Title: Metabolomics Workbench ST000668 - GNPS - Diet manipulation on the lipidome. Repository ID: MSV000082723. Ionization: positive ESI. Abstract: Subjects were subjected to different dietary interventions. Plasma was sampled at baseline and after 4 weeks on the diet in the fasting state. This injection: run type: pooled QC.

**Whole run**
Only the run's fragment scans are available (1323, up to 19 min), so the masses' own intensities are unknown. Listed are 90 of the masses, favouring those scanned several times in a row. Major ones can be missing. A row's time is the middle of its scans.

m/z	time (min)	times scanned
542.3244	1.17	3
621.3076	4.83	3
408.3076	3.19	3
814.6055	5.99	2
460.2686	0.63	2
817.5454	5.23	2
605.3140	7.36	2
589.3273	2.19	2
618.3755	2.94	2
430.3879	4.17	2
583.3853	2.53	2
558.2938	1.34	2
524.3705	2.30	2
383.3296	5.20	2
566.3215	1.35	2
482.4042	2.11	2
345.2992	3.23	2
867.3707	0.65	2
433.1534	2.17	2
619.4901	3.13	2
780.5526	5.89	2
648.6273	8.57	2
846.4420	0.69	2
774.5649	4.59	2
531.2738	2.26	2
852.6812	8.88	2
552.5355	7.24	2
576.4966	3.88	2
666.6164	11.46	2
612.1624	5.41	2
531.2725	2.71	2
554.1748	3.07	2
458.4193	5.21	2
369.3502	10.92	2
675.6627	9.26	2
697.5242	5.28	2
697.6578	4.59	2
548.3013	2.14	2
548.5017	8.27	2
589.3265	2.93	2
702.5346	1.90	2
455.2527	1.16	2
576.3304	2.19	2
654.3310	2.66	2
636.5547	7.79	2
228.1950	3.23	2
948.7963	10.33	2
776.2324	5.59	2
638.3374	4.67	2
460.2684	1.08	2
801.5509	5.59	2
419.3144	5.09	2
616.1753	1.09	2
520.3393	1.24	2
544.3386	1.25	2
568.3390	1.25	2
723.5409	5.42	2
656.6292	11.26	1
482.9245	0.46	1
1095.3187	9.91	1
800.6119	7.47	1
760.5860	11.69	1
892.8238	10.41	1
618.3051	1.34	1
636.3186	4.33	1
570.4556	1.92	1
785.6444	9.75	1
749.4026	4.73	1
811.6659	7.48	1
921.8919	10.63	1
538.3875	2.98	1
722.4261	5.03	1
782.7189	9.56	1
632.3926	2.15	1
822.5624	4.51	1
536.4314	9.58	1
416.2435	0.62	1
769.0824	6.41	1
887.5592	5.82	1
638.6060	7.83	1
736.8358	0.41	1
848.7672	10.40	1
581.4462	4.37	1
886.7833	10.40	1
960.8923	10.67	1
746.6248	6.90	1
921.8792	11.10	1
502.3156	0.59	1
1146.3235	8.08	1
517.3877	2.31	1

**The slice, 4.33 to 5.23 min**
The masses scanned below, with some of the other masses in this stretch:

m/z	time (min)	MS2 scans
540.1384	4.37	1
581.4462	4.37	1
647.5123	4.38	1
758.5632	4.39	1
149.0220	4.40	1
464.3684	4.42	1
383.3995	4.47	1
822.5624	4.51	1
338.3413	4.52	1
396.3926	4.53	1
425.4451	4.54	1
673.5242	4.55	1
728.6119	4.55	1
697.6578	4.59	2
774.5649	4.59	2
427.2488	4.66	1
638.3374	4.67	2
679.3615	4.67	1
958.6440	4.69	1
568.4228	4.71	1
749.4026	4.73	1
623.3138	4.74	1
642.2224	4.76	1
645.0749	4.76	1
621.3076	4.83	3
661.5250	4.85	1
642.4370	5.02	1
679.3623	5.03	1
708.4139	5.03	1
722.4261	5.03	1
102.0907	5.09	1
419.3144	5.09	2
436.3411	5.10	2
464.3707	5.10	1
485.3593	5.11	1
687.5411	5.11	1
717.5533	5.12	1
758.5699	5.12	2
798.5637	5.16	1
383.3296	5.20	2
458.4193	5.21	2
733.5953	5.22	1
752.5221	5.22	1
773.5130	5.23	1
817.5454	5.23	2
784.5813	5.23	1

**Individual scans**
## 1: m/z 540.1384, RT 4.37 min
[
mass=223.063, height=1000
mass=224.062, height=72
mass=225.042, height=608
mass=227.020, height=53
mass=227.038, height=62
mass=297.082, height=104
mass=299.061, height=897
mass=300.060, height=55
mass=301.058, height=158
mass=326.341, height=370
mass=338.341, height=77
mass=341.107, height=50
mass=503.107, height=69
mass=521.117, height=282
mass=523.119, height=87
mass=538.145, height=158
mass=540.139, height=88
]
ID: Reads as siloxane background ion.

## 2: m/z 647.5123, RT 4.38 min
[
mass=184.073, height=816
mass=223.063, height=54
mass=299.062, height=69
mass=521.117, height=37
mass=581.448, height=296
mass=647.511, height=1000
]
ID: SM 30:1;O2, C35H71N2O6P, [M+H]+; sphingomyelin by its class-specific fragments. Only the total of carbons and double bonds is known.
Annotated peaks: 647.511: C35H72N2O6P+ precursor; 184.073: C5H15NO4P+

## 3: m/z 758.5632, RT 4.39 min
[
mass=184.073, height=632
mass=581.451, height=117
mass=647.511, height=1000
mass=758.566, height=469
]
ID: Level 3: PC 34:2 | C42H80NO8P | [M+H]+. Only the total of carbons and double bonds is known.
Annotated peaks: 758.566: C42H81NO8P+ precursor; 581.451: C31H66O7P+; 184.073: C5H15NO4P+

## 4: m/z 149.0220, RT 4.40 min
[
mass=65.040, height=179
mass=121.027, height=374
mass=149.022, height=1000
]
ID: Tentative composition C8H5O3+.
Annotated peaks: 149.022: C8H5O3+ precursor; 121.027: C7H5O2+ (loss of CO)

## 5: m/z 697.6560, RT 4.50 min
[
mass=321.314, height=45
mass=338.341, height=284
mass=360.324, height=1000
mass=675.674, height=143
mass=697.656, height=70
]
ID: The ion is C44H86N2NaO2+.
Annotated peaks: 697.656: C44H86N2NaO2+ precursor; 338.341: C22H44NO+

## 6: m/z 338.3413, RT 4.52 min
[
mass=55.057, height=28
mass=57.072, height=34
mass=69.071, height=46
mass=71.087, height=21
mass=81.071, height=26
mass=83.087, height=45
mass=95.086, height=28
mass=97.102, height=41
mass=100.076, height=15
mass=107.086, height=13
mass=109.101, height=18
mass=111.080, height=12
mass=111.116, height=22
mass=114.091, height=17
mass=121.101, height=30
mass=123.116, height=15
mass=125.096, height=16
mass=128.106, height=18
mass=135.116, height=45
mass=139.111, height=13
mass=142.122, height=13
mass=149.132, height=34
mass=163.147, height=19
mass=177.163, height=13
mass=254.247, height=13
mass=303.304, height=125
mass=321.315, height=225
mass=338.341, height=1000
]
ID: The ion is C22H44NO+.
Annotated peaks: 338.341: C22H44NO+ precursor; 321.315: C22H41O+ (loss of NH3); 303.304: C22H39+ (loss of H2O + NH3); 254.247: C16H32NO+ (loss of C6H12); 177.163: C13H21+; 163.147: C12H19+; 149.132: C11H17+; 142.122: C8H16NO+; 139.111: C9H15O+; 135.116: C10H15+; 128.106: C7H14NO+; 125.096: C8H13O+; 123.116: C9H15+; 121.101: C9H13+; 114.091: C6H12NO+; 111.116: C8H15+; 111.080: C7H11O+; 109.101: C8H13+; 107.086: C8H11+; 100.076: C5H10NO+; 97.102: C7H13+; 95.086: C7H11+

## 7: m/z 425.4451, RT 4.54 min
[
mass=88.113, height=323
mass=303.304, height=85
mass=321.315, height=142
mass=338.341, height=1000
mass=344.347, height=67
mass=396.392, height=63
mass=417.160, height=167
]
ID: The ion is C27H57N2O+.
Annotated peaks: 338.341: C22H44NO+ (loss of C5H13N); 88.113: C5H14N+

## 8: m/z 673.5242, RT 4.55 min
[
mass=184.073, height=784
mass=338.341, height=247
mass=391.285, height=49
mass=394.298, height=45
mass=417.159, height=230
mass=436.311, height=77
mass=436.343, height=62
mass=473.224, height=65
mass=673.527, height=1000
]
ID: Level 3: SM 32:2;O2 | C37H73N2O6P | [M+H]+. Only the total of carbons and double bonds is known.
Annotated peaks: 673.527: C37H74N2O6P+ precursor; 338.341: C22H44NO+; 184.073: C5H15NO4P+

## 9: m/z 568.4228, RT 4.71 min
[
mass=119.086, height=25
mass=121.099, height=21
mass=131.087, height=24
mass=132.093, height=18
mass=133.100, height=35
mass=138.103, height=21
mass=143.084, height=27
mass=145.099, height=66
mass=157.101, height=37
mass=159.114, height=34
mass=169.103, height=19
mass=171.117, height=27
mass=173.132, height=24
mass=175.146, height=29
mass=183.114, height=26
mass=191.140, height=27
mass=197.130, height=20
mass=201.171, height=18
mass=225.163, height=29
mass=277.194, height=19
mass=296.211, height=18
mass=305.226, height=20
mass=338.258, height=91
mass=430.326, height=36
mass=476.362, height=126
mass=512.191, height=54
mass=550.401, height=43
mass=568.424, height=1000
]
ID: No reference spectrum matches. No confident formula. Small ions: 173.132 C13H17+, 171.117 C13H15+, 157.101 C12H13+, 143.084 C11H11+, 133.100 C10H13+, 119.086 C9H11+.

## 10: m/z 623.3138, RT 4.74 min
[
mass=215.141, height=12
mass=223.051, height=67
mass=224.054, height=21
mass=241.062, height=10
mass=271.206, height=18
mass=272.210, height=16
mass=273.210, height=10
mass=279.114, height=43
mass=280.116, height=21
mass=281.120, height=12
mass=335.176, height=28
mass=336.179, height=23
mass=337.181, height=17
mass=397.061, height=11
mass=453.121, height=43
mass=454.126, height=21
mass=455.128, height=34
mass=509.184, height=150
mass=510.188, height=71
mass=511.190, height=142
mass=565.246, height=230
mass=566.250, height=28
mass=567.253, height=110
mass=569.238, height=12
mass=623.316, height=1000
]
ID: Tentative composition C33H51O7P2+. The selected precursor is its M+2 isotope peak.

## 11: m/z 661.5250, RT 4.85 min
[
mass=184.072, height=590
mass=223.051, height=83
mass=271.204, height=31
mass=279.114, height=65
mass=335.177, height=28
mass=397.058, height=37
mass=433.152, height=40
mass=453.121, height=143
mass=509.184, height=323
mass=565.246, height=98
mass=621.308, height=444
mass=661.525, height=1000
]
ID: Lipid: SM 31:1;O2 (C36H73N2O6P, [M+H]+). Only the total of carbons and double bonds is known.
Annotated peaks: 661.525: C36H74N2O6P+ precursor; 279.114: C15H20O3P+; 271.204: C19H27O+; 223.051: C11H12O3P+; 184.072: C5H15NO4P+

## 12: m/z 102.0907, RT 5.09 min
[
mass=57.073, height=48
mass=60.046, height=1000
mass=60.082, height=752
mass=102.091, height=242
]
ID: Tentative composition C5H12NO+.

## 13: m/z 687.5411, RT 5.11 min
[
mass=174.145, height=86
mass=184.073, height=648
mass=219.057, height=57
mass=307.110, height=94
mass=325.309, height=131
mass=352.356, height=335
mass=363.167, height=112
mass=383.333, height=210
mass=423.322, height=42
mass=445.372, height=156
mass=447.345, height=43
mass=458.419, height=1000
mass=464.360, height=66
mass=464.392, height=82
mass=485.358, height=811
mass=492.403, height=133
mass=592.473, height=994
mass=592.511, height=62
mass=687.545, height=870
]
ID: Fragments are those of a sphingomyelin. Mass fits SM 33:2;O2, C38H75N2O6P, as [M+H]+.
Annotated peaks: 687.545: C38H76N2O6P+ precursor; 592.473: C35H65N2O3P+•; 352.356: C23H46NO+; 325.309: C21H41O2+; 184.073: C5H15NO4P+

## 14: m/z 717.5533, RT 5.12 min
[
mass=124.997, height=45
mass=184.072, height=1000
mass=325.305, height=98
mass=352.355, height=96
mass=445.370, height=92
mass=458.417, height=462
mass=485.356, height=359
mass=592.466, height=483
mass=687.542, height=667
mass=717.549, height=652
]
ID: Tentative composition C39H78N2O7P+.
Annotated peaks: 717.549: C39H78N2O7P+ precursor; 687.542: C38H76N2O6P+ (loss of CH2O); 592.466: C32H67NO6P+; 458.417: C27H56NO4+; 352.355: C23H46NO+; 124.997: C4HN2O3+

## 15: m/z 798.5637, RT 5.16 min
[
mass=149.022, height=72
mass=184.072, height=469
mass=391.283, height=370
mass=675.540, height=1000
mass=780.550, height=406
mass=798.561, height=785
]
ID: The ion is C44H81NO9P+.
Annotated peaks: 798.561: C44H81NO9P+ precursor; 780.550: C44H79NO8P+ (loss of H2O); 391.283: C24H39O4+; 184.072: C5H15NO4P+; 149.022: C8H5O3+

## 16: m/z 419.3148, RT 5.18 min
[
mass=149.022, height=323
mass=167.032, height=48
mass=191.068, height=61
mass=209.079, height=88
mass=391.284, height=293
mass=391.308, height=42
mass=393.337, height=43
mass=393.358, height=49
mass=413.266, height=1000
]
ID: Tentative composition C26H43O4+. A better scan would help confirm this. Much of the strong signal is not assigned to this ion.

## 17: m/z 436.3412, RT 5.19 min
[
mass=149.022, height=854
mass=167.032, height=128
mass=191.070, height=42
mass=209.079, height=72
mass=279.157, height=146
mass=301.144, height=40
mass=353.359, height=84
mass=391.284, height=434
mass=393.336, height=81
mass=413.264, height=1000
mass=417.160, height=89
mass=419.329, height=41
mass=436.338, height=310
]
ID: C26H46NO4+; most likely C26H42O4 as [M+NH4]+. No structure assigned. Class: Benzene and substituted derivatives. A better scan would help confirm this.
Annotated peaks: 436.338: C26H46NO4+ precursor; 393.336: C25H45O3+ (loss of HNCO); 391.284: C24H39O4+ (loss of C2H7N); 279.157: C16H23O4+; 209.079: C11H13O4+; 191.070: C11H11O3+; 149.022: C8H5O3+

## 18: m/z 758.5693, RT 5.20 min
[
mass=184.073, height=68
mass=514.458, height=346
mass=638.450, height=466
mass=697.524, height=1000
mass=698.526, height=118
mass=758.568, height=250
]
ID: Tentative composition C42H81NO8P+. A better scan would help confirm this. Much of the strong signal is not assigned to this ion.

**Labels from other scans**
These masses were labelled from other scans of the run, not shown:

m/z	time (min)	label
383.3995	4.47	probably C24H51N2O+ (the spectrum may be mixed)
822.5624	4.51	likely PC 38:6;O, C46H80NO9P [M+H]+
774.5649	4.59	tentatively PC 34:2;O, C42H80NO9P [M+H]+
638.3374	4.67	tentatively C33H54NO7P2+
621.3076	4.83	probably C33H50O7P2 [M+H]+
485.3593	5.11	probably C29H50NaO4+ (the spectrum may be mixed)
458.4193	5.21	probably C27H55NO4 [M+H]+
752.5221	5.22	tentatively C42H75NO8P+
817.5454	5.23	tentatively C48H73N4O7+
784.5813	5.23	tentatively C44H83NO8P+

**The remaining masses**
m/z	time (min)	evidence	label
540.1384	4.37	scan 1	probably a siloxane background ion
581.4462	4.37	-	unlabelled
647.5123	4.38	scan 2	SM 30:1;O2, C35H71N2O6P [M+H]+
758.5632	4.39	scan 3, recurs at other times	PC 34:2, C42H80NO8P [M+H]+ (perhaps background, or a peak's tail)
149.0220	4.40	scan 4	tentatively C8H5O3+
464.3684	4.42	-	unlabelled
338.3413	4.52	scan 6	C22H44NO+
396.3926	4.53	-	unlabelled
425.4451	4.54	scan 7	C27H57N2O+
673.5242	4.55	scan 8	SM 32:2;O2, C37H73N2O6P [M+H]+
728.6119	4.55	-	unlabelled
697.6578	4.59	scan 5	C44H86N2NaO2+
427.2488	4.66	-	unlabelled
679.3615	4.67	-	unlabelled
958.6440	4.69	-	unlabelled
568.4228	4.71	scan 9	unlabelled
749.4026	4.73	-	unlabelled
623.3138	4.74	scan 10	perhaps an isotope peak of C33H51O7P2+
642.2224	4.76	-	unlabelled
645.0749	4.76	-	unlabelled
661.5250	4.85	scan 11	SM 31:1;O2, C36H73N2O6P [M+H]+
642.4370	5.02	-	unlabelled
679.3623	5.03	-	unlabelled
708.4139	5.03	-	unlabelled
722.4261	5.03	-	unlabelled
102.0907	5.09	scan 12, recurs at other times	tentatively C5H12NO+ (perhaps background, or a peak's tail)
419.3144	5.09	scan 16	tentatively C26H43O4+ (the spectrum may be mixed)
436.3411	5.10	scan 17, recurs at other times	probably C26H42O4 [M+NH4]+ (perhaps background, or a peak's tail)
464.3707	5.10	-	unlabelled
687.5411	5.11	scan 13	SM 33:2;O2, C38H75N2O6P [M+H]+
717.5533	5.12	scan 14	tentatively C39H78N2O7P+
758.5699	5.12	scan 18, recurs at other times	tentatively C42H81NO8P+ (the spectrum may be mixed) (perhaps background, or a peak's tail)
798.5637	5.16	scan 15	C44H81NO9P+
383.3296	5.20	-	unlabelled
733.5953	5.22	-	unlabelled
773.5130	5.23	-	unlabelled